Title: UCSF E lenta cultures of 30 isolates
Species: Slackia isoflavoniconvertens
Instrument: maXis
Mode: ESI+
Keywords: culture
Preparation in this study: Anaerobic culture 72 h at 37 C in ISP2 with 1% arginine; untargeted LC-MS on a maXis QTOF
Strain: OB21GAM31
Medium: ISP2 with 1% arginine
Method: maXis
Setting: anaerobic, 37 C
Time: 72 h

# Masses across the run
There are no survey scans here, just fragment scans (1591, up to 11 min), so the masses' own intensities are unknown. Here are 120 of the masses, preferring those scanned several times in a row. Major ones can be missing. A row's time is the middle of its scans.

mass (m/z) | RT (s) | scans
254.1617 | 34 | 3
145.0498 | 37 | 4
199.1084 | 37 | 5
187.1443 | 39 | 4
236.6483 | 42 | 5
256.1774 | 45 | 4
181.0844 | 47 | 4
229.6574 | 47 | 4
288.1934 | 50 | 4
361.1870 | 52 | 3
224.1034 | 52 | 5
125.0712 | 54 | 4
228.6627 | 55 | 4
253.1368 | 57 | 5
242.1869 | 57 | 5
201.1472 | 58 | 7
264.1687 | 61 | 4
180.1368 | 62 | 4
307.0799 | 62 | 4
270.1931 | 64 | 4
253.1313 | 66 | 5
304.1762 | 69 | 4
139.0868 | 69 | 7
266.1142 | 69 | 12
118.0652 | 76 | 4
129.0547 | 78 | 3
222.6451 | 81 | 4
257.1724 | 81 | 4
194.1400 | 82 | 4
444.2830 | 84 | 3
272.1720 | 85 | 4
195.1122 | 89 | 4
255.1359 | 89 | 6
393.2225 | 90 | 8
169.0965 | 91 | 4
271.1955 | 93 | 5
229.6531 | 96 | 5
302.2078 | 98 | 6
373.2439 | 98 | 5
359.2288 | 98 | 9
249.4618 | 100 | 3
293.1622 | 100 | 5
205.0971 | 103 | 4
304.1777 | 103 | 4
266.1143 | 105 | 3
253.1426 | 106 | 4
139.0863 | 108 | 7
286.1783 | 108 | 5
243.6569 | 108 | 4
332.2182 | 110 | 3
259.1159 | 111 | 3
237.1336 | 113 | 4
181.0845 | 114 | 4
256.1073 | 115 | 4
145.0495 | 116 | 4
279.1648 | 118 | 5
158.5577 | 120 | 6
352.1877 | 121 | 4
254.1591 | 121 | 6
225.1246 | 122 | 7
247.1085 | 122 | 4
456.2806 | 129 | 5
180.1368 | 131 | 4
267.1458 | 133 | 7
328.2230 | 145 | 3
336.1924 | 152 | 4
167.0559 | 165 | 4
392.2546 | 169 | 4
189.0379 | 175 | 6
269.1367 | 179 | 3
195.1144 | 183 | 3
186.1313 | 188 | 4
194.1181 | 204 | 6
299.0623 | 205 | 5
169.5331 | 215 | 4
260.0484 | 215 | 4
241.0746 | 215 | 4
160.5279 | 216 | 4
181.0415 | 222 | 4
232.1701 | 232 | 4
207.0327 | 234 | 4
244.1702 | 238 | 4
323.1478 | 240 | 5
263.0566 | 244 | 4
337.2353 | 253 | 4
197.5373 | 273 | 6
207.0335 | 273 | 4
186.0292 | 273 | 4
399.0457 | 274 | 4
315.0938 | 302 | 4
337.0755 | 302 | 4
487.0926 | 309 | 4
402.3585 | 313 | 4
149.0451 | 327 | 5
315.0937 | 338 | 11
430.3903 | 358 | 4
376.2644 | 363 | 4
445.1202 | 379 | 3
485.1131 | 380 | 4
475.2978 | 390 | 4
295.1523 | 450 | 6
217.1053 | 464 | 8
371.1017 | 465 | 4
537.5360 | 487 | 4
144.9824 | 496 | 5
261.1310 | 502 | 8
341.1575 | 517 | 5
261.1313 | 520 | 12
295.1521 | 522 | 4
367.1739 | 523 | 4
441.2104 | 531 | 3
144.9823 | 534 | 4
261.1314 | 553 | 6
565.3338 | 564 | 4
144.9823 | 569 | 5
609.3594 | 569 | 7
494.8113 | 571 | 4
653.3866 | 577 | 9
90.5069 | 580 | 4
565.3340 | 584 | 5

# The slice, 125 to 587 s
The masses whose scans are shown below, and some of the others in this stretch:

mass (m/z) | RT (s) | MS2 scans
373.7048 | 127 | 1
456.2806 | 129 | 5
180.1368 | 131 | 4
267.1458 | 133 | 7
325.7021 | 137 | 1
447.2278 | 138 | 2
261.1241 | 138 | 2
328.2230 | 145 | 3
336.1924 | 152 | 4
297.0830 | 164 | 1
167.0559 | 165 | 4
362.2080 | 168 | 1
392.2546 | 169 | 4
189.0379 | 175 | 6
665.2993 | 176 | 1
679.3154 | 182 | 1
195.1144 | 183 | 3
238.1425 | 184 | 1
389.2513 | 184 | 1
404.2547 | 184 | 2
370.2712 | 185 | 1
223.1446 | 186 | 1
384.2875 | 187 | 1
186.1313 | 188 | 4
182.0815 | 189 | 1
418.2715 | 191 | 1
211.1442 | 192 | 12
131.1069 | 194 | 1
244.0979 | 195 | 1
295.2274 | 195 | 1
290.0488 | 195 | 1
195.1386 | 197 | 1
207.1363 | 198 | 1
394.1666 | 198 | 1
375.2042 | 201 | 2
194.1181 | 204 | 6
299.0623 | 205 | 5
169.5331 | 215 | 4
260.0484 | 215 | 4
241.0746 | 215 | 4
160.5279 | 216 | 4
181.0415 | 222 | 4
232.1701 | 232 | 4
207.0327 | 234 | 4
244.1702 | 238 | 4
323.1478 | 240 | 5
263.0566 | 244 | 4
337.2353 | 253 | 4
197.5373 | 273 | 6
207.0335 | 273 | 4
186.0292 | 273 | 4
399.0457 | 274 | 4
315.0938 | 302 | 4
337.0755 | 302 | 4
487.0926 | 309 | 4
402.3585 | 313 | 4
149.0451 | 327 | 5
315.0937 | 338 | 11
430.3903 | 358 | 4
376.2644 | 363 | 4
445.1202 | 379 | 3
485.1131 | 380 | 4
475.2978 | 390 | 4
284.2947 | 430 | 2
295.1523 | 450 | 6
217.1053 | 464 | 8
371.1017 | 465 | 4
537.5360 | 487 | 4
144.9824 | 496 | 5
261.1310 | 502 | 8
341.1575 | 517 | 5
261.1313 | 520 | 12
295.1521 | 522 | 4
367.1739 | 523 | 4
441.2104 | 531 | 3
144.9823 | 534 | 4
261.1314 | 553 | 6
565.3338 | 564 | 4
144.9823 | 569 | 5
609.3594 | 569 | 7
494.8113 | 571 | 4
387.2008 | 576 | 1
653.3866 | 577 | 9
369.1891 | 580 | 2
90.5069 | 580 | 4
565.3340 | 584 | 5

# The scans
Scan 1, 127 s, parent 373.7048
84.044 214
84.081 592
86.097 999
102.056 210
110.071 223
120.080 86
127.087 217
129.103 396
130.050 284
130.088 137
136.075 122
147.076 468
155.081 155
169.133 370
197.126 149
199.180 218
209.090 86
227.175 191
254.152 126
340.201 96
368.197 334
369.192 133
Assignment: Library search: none. No confident formula. Fragments with one fitting formula: 147.076 C5H11N2O3+, 130.050 C5H8NO3+, 127.087 C6H11N2O+, 120.080 C8H10N+, 110.071 C5H8N3+, 102.056 C4H8NO2+, 86.097 C5H12N+, 84.081 C5H10N+. Often a marker: 110.071 (histidine immonium), 86.097 (leucine or isoleucine immonium), 84.081 (lysine or pipecolate immonium); isomers are possible.

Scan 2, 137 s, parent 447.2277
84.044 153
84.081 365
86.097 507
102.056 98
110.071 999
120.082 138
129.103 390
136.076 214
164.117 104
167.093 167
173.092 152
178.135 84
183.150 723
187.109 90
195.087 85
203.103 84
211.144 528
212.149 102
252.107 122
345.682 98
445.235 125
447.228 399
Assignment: Best ion formula, uncertain: C22H31N4O6+. This spectrum alone may not be enough to confirm it.
Peak assignments:
  84.044 C4H6NO+
  84.081 C5H10N+
  86.097 C5H12N+
  102.056 C4H8NO2+
  110.071 C5H8N3+
  129.103 C6H13N2O+
  136.076 C8H10NO+
  167.093 C7H11N4O+
  173.092 C7H13N2O3+
  178.135 C10H16N3+
  183.150 C10H19N2O+
  187.109 C8H15N2O3+
  203.103 C8H15N2O4+
  211.144 C11H19N2O2+
  447.228 C22H31N4O6+ (precursor)
Possible structures for C22H30N4O6 [M+H]+ (probability):
  CCC(C)C(N)C(=O)NC(Cc1c[nH]c2ccccc12)C(=O)NC(CCC(=O)O)C(=O)O: 17%
  CC(C)CC(N)C(=O)NC(Cc1c[nH]c2ccccc12)C(=O)NC(CCC(=O)O)C(=O)O: 3%
  not listed: 80%

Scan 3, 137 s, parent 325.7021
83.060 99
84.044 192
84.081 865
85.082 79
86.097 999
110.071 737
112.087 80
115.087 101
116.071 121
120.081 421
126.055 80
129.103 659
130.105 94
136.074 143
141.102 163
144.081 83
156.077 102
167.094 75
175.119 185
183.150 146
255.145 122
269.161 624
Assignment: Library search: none. No confident formula. Fragments with one fitting formula: 120.081 C8H10N+, 116.071 C5H10NO2+, 115.087 C5H11N2O+, 110.071 C5H8N3+, 86.097 C5H12N+, 84.081 C5H10N+, 84.044 C4H6NO+, 83.060 C4H7N2+. Often a marker: 120.081 (phenylalanine immonium), 110.071 (histidine immonium), 86.097 (leucine or isoleucine immonium); isomers are possible.

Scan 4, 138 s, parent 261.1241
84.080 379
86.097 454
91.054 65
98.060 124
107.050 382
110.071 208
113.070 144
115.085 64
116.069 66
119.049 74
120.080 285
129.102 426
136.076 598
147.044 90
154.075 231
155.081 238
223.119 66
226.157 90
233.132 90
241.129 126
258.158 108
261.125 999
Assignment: [M+H]+ of C14H16N2O3; a weak lead is cyclo(tyrosyl-prolyl), O=C1NC(Cc2ccc(O)cc2)C(=O)N2CCCC12 or something close to it. Likely class: Carboxylic acids and derivatives.
Peak assignments:
  84.080 C5H10N+
  86.097 C5H12N+
  91.054 C7H7+
  98.060 C5H8NO+
  107.050 C7H7O+
  119.049 C8H7O+
  120.080 C8H10N+
  129.102 C6H13N2O+
  136.076 C8H10NO+
  147.044 C9H7O2+
  155.081 C7H11N2O2+
  261.125 C14H17N2O3+ (precursor)

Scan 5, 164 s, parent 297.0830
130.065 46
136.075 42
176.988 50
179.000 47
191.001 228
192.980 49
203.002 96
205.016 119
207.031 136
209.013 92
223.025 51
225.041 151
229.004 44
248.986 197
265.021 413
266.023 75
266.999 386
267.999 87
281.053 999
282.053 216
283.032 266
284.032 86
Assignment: Likely siloxane background ion.

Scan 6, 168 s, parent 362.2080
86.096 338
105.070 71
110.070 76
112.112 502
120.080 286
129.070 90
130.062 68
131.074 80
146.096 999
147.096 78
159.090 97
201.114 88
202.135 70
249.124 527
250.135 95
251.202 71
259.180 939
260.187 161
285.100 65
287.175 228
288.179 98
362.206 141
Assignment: Likely formula C19H27N3O4 ([M+H]+, ion C19H28N3O4+).
Peak assignments:
  86.096 C5H12N+
  105.070 C8H9+
  112.112 C7H14N+
  129.070 C10H9+
  146.096 C10H12N+
  201.114 C10H17O4+
  202.135 C12H16N3+
  249.124 C13H17N2O3+
  250.135 C16H16N3+
  251.202 C16H27O2+
  259.180 C16H23N2O+
  287.175 C17H23N2O2+
  362.206 C19H28N3O4+ (precursor)

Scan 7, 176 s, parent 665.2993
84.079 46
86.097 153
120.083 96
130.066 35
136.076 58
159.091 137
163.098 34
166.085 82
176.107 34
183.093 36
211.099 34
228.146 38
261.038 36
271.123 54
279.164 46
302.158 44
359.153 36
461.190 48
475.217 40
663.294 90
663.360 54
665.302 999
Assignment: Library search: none. No confident formula. Fragments with one fitting formula: 159.091 C10H11N2+, 130.066 C9H8N+, 86.097 C5H12N+. Often a marker: 159.091 (tryptophan immonium), 130.066 (indole methylene), 86.097 (leucine or isoleucine immonium); isomers are possible.

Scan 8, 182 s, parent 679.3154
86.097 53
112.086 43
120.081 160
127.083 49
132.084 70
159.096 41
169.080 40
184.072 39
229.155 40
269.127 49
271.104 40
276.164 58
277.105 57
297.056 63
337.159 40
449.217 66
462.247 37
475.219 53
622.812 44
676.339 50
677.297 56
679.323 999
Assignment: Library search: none. No confident formula. Fragments with one fitting formula: 120.081 C8H10N+, 86.097 C5H12N+. Often a marker: 120.081 (phenylalanine immonium); isomers are possible.

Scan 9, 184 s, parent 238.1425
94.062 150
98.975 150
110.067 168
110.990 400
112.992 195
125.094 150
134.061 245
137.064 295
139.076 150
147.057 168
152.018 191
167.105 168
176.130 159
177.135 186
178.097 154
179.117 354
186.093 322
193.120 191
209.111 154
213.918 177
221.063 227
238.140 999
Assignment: Composition C11H21NNaO3+; not identified further. This ion alone may not settle the call.

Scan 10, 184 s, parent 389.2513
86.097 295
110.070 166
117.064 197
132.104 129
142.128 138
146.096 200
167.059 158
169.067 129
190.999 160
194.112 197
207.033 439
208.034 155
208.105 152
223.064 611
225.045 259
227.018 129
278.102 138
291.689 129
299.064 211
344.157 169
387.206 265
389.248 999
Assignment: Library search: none. No confident formula. Fragments with one fitting formula: 86.097 C5H12N+. Often a marker: 86.097 (leucine or isoleucine immonium); isomers are possible.

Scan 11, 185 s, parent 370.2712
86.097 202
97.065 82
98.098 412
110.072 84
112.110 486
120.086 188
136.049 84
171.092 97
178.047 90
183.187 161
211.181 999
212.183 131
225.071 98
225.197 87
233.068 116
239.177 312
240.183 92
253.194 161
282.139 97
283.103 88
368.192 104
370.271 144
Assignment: Composition C19H36N3O4+; not identified further. A better scan would help confirm this.

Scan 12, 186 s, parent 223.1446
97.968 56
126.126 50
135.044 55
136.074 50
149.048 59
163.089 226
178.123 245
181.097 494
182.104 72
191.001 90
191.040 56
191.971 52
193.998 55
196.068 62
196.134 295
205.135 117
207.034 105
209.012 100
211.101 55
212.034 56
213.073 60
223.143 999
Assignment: Composition C12H19N2O2+; not identified further.

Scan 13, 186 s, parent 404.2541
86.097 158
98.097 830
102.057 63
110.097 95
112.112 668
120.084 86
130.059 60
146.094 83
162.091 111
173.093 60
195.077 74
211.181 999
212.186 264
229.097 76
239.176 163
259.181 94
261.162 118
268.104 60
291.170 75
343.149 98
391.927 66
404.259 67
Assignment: Tentatively CC(C)C(N)C(=O)NCC1CCC(C(=O)NC(Cc2ccccc2)C(=O)O)CC1 (C22H33N3O4, [M+H]+). A better scan would help confirm this.
Peak assignments:
  86.097 C5H12N+
  98.097 C6H12N+
  110.097 C7H12N+
  112.112 C7H14N+
  162.091 C10H12NO+
  173.093 C7H13N2O3+
  195.077 C9H11N2O3+
  211.181 C12H23N2O+
  229.097 C13H13N2O2+
  239.176 C13H23N2O2+
  259.181 C16H23N2O+
  261.162 C15H21N2O2+
  291.170 C16H23N2O3+
  404.259 C22H34N3O4+ (precursor)
Possible structures for C22H33N3O4 [M+H]+ (probability):
  CC(C)C(N)C(=O)NCC1CCC(C(=O)NC(Cc2ccccc2)C(=O)O)CC1: 65%
  not listed: 35%

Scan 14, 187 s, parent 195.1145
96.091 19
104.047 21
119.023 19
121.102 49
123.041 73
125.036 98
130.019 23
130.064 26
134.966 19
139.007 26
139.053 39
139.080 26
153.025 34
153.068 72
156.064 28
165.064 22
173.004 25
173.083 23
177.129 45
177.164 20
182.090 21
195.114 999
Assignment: Best ion formula, uncertain: C10H15N2O2+. A better scan would help confirm this.

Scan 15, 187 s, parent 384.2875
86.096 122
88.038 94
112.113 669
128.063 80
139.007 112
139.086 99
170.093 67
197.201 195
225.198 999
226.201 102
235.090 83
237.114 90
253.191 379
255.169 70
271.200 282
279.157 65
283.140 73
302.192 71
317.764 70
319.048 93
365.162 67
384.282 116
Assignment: Likely formula C20H37N3O4 ([M+H]+, ion C20H38N3O4+).
Peak assignments:
  86.096 C5H12N+
  112.113 C7H14N+
  139.086 C7H11N2O+
  170.093 C7H12N3O2+
  197.201 C12H25N2+
  225.198 C13H25N2O+
  253.191 C14H25N2O2+
  271.200 C14H27N2O3+
  384.282 C20H38N3O4+ (precursor)
Possible structures for C20H37N3O4 [M+H]+ (probability):
  CCC(C)C(N)C(=O)NCC1CCC(C(=O)NC(C(=O)O)C(C)CC)CC1: 29%
  CCC(C)C(N)C(=O)NCC1CCC(C(=O)NC(CC(C)C)C(=O)O)CC1: 18%
  CCC(C)C(NC(=O)C1CCC(CNC(=O)C(N)CC(C)C)CC1)C(=O)O: 11%
  CC(C)CC(N)C(=O)NCC1CCC(C(=O)NC(CC(C)C)C(=O)O)CC1: 6%
  not listed: 36%

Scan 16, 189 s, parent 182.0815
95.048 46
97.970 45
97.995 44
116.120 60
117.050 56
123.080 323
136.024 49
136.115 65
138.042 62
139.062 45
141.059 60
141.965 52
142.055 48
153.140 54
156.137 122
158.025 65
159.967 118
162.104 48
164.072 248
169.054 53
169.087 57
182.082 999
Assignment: Composition C9H12NO3+; not identified further.

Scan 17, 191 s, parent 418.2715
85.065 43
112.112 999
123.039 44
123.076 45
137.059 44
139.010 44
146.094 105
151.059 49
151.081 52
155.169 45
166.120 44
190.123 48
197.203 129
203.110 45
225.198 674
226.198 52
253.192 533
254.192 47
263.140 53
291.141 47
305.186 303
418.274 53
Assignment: Best ion formula, uncertain: C23H36N3O4+.
Peak assignments:
  85.065 C5H9O+
  112.112 C7H14N+
  123.076 C3H11N2O3+
  190.123 C12H16NO+
  225.198 C13H25N2O+
  253.192 C14H25N2O2+
  254.192 C18H24N+
  263.140 C14H19N2O3+
  305.186 C17H25N2O3+
  418.274 C23H36N3O4+ (precursor)

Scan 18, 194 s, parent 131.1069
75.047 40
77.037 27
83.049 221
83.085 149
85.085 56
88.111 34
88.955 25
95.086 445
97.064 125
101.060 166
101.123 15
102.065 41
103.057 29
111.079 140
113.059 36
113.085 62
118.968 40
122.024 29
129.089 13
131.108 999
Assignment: Likely formula C7H14O2 ([M+H]+, ion C7H15O2+). A better scan would help confirm this.
Peak assignments:
  83.049 C5H7O+
  83.085 C6H11+
  95.086 C7H11+
  97.064 C6H9O+
  101.060 C5H9O2+
  131.108 C7H15O2+ (precursor)
Possible structures for C7H14O2 [M+H]+ (probability):
  2-methylbutyl acetate, CCC(C)COC(C)=O: 31%
  2,5-dimethyloxan-4-ol, CC1CC(O)C(C)CO1: 7%
  2-(2-hydroxypropan-2-yl)-1-methylcyclopropan-1-ol, CC(C)(O)C1CC1(C)O: 6%
  not listed: 56%

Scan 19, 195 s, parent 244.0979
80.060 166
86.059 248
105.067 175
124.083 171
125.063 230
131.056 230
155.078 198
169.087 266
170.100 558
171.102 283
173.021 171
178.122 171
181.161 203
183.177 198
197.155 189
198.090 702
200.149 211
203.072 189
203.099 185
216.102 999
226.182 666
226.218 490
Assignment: Likely formula C14H13NO3 ([M+H]+, ion C14H14NO3+). Much of the strong signal is not assigned to this ion.

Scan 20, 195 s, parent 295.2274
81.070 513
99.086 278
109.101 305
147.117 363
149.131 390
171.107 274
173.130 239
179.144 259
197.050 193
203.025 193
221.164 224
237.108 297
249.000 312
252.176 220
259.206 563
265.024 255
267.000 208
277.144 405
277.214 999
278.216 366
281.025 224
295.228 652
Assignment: Composition C18H31O3+; not identified further. Much of the strong signal is not assigned to this ion.

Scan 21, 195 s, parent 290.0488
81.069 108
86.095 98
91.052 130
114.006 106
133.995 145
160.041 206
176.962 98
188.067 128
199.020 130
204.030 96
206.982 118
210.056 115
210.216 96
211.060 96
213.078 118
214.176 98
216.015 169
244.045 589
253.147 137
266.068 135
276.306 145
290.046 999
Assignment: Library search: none. No confident formula.

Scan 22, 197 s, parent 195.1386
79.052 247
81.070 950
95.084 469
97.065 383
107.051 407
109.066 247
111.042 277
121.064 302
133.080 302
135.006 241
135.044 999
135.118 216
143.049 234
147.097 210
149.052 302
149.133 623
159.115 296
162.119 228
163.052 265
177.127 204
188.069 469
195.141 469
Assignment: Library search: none. No confident formula. Precursor loses H2O to 177.127, CH2O2 to 149.133, C2H4O2 to 135.118. Fragments with one fitting formula: 149.133 C11H17+, 81.070 C6H9+.

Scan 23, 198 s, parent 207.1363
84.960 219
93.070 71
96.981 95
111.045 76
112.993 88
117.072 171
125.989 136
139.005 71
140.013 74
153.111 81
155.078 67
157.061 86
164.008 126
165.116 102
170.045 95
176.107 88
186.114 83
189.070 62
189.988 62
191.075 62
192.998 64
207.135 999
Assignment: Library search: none. No confident formula.

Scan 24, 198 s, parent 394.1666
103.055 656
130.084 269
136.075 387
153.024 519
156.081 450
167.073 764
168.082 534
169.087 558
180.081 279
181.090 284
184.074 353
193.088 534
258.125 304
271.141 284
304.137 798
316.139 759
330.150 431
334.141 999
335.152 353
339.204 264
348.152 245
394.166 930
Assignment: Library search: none. No confident formula. Precursor loses CH2O2 + H2O to 330.150. Fragments with one fitting formula: 156.081 C11H10N+, 103.055 C8H7+.

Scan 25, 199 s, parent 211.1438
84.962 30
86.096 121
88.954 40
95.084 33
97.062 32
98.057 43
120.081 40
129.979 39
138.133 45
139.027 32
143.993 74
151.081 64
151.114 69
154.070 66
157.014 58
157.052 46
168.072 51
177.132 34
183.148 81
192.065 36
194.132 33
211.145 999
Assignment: Composition C11H19N2O2+; not identified further. A better scan would help confirm this.

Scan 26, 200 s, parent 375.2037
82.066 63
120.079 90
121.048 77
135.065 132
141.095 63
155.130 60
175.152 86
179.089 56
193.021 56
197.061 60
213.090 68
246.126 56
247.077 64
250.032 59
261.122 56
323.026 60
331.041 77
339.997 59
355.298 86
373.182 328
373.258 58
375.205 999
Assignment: Best ion formula, uncertain: C22H28N2NaO2+. This ion alone may not settle the call.

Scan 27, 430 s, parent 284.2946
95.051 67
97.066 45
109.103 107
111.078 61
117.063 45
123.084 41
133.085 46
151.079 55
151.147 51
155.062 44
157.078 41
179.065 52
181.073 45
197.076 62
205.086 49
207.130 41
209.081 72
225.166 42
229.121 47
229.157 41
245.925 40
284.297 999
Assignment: Best ion formula, uncertain: C18H38NO+.

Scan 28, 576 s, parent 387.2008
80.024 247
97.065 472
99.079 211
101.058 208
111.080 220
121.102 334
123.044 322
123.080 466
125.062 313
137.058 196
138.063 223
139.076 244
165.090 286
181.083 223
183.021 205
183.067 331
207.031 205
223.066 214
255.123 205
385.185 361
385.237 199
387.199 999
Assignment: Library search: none. No confident formula. Fragments with one fitting formula: 121.102 C9H13+, 97.065 C6H9O+.

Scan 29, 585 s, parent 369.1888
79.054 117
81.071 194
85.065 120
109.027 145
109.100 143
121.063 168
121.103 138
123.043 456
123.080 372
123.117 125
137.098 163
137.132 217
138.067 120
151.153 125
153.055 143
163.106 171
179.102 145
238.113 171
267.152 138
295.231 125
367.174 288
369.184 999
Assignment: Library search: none. No confident formula. Fragments with one fitting formula: 153.055 C8H9O3+, 123.117 C9H15+, 79.054 C6H7+.

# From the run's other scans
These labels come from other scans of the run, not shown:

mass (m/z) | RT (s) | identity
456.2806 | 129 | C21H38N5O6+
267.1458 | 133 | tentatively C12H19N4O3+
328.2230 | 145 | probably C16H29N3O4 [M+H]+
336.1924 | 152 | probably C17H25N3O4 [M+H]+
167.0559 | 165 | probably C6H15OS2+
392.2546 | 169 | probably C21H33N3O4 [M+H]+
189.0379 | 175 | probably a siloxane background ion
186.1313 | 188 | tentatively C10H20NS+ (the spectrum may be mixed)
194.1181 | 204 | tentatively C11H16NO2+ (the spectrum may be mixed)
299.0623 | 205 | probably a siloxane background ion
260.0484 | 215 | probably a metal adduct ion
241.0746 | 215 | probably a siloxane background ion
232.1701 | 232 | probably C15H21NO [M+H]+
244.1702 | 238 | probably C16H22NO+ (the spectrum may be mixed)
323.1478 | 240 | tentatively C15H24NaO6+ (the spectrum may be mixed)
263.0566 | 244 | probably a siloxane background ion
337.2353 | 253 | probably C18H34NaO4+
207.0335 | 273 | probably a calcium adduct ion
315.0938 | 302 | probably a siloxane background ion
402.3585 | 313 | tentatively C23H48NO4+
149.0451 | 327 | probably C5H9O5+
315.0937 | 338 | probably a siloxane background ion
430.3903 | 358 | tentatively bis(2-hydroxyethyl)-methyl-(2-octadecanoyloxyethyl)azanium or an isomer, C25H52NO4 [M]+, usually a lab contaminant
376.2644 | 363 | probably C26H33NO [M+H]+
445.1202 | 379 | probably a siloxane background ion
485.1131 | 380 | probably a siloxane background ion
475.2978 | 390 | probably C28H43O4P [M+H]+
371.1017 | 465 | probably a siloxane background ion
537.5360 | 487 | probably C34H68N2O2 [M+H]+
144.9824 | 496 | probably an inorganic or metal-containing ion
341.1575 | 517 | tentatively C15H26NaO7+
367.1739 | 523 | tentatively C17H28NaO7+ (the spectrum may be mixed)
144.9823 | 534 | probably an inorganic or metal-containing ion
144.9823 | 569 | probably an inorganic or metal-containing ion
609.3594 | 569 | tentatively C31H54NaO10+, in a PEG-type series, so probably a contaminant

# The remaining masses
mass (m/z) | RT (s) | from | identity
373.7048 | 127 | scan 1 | unknown
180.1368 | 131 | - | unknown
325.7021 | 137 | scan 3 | unknown
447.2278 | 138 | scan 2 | tentatively C22H31N4O6+
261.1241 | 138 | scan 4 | tentatively cyclo(tyrosyl-prolyl) or an isomer, C14H16N2O3 [M+H]+
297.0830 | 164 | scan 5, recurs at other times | probably a siloxane background ion (perhaps background, or a peak's tail)
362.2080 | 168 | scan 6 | probably C19H27N3O4 [M+H]+
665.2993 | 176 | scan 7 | unknown
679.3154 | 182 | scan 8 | unknown
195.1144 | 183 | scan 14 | tentatively C10H15N2O2+
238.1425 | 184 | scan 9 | probably C11H21NNaO3+
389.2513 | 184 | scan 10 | unknown
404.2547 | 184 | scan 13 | tentatively CC(C)C(N)C(=O)NCC1CCC(C(=O)NC(Cc2ccccc2)C(=O)O)CC1, C22H33N3O4 [M+H]+
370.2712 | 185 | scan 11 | probably C19H36N3O4+
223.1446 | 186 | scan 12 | probably C12H19N2O2+
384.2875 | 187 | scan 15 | probably C20H37N3O4 [M+H]+
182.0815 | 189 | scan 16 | probably C9H12NO3+
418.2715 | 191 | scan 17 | tentatively C23H36N3O4+
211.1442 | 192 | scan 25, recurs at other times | probably C11H19N2O2+ (perhaps background, or a peak's tail)
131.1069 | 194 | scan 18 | probably C7H14O2 [M+H]+
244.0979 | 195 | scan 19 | probably C14H13NO3 [M+H]+ (the spectrum may be mixed)
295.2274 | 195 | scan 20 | probably C18H31O3+ (the spectrum may be mixed)
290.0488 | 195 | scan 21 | unknown
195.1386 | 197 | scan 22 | unknown
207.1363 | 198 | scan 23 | unknown
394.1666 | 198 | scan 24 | unknown
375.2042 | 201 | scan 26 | tentatively C22H28N2NaO2+
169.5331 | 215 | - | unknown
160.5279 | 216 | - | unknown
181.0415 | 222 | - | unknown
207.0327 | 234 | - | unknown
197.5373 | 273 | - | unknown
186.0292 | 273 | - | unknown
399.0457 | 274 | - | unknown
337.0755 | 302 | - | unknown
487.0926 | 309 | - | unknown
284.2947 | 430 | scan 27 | tentatively C18H38NO+
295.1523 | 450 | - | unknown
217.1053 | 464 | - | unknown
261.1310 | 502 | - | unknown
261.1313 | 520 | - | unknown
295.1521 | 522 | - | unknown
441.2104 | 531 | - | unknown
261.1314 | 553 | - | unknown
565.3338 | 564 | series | probably a PEG-type polymer or detergent, in a series with steps of C2H4O
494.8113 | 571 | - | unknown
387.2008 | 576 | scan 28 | unknown
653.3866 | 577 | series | probably a PEG-type polymer or detergent, in a series with steps of C2H4O
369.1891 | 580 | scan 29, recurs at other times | unknown (perhaps background, or a peak's tail)
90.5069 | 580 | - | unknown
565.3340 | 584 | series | probably a PEG-type polymer or detergent, in a series with steps of C2H4O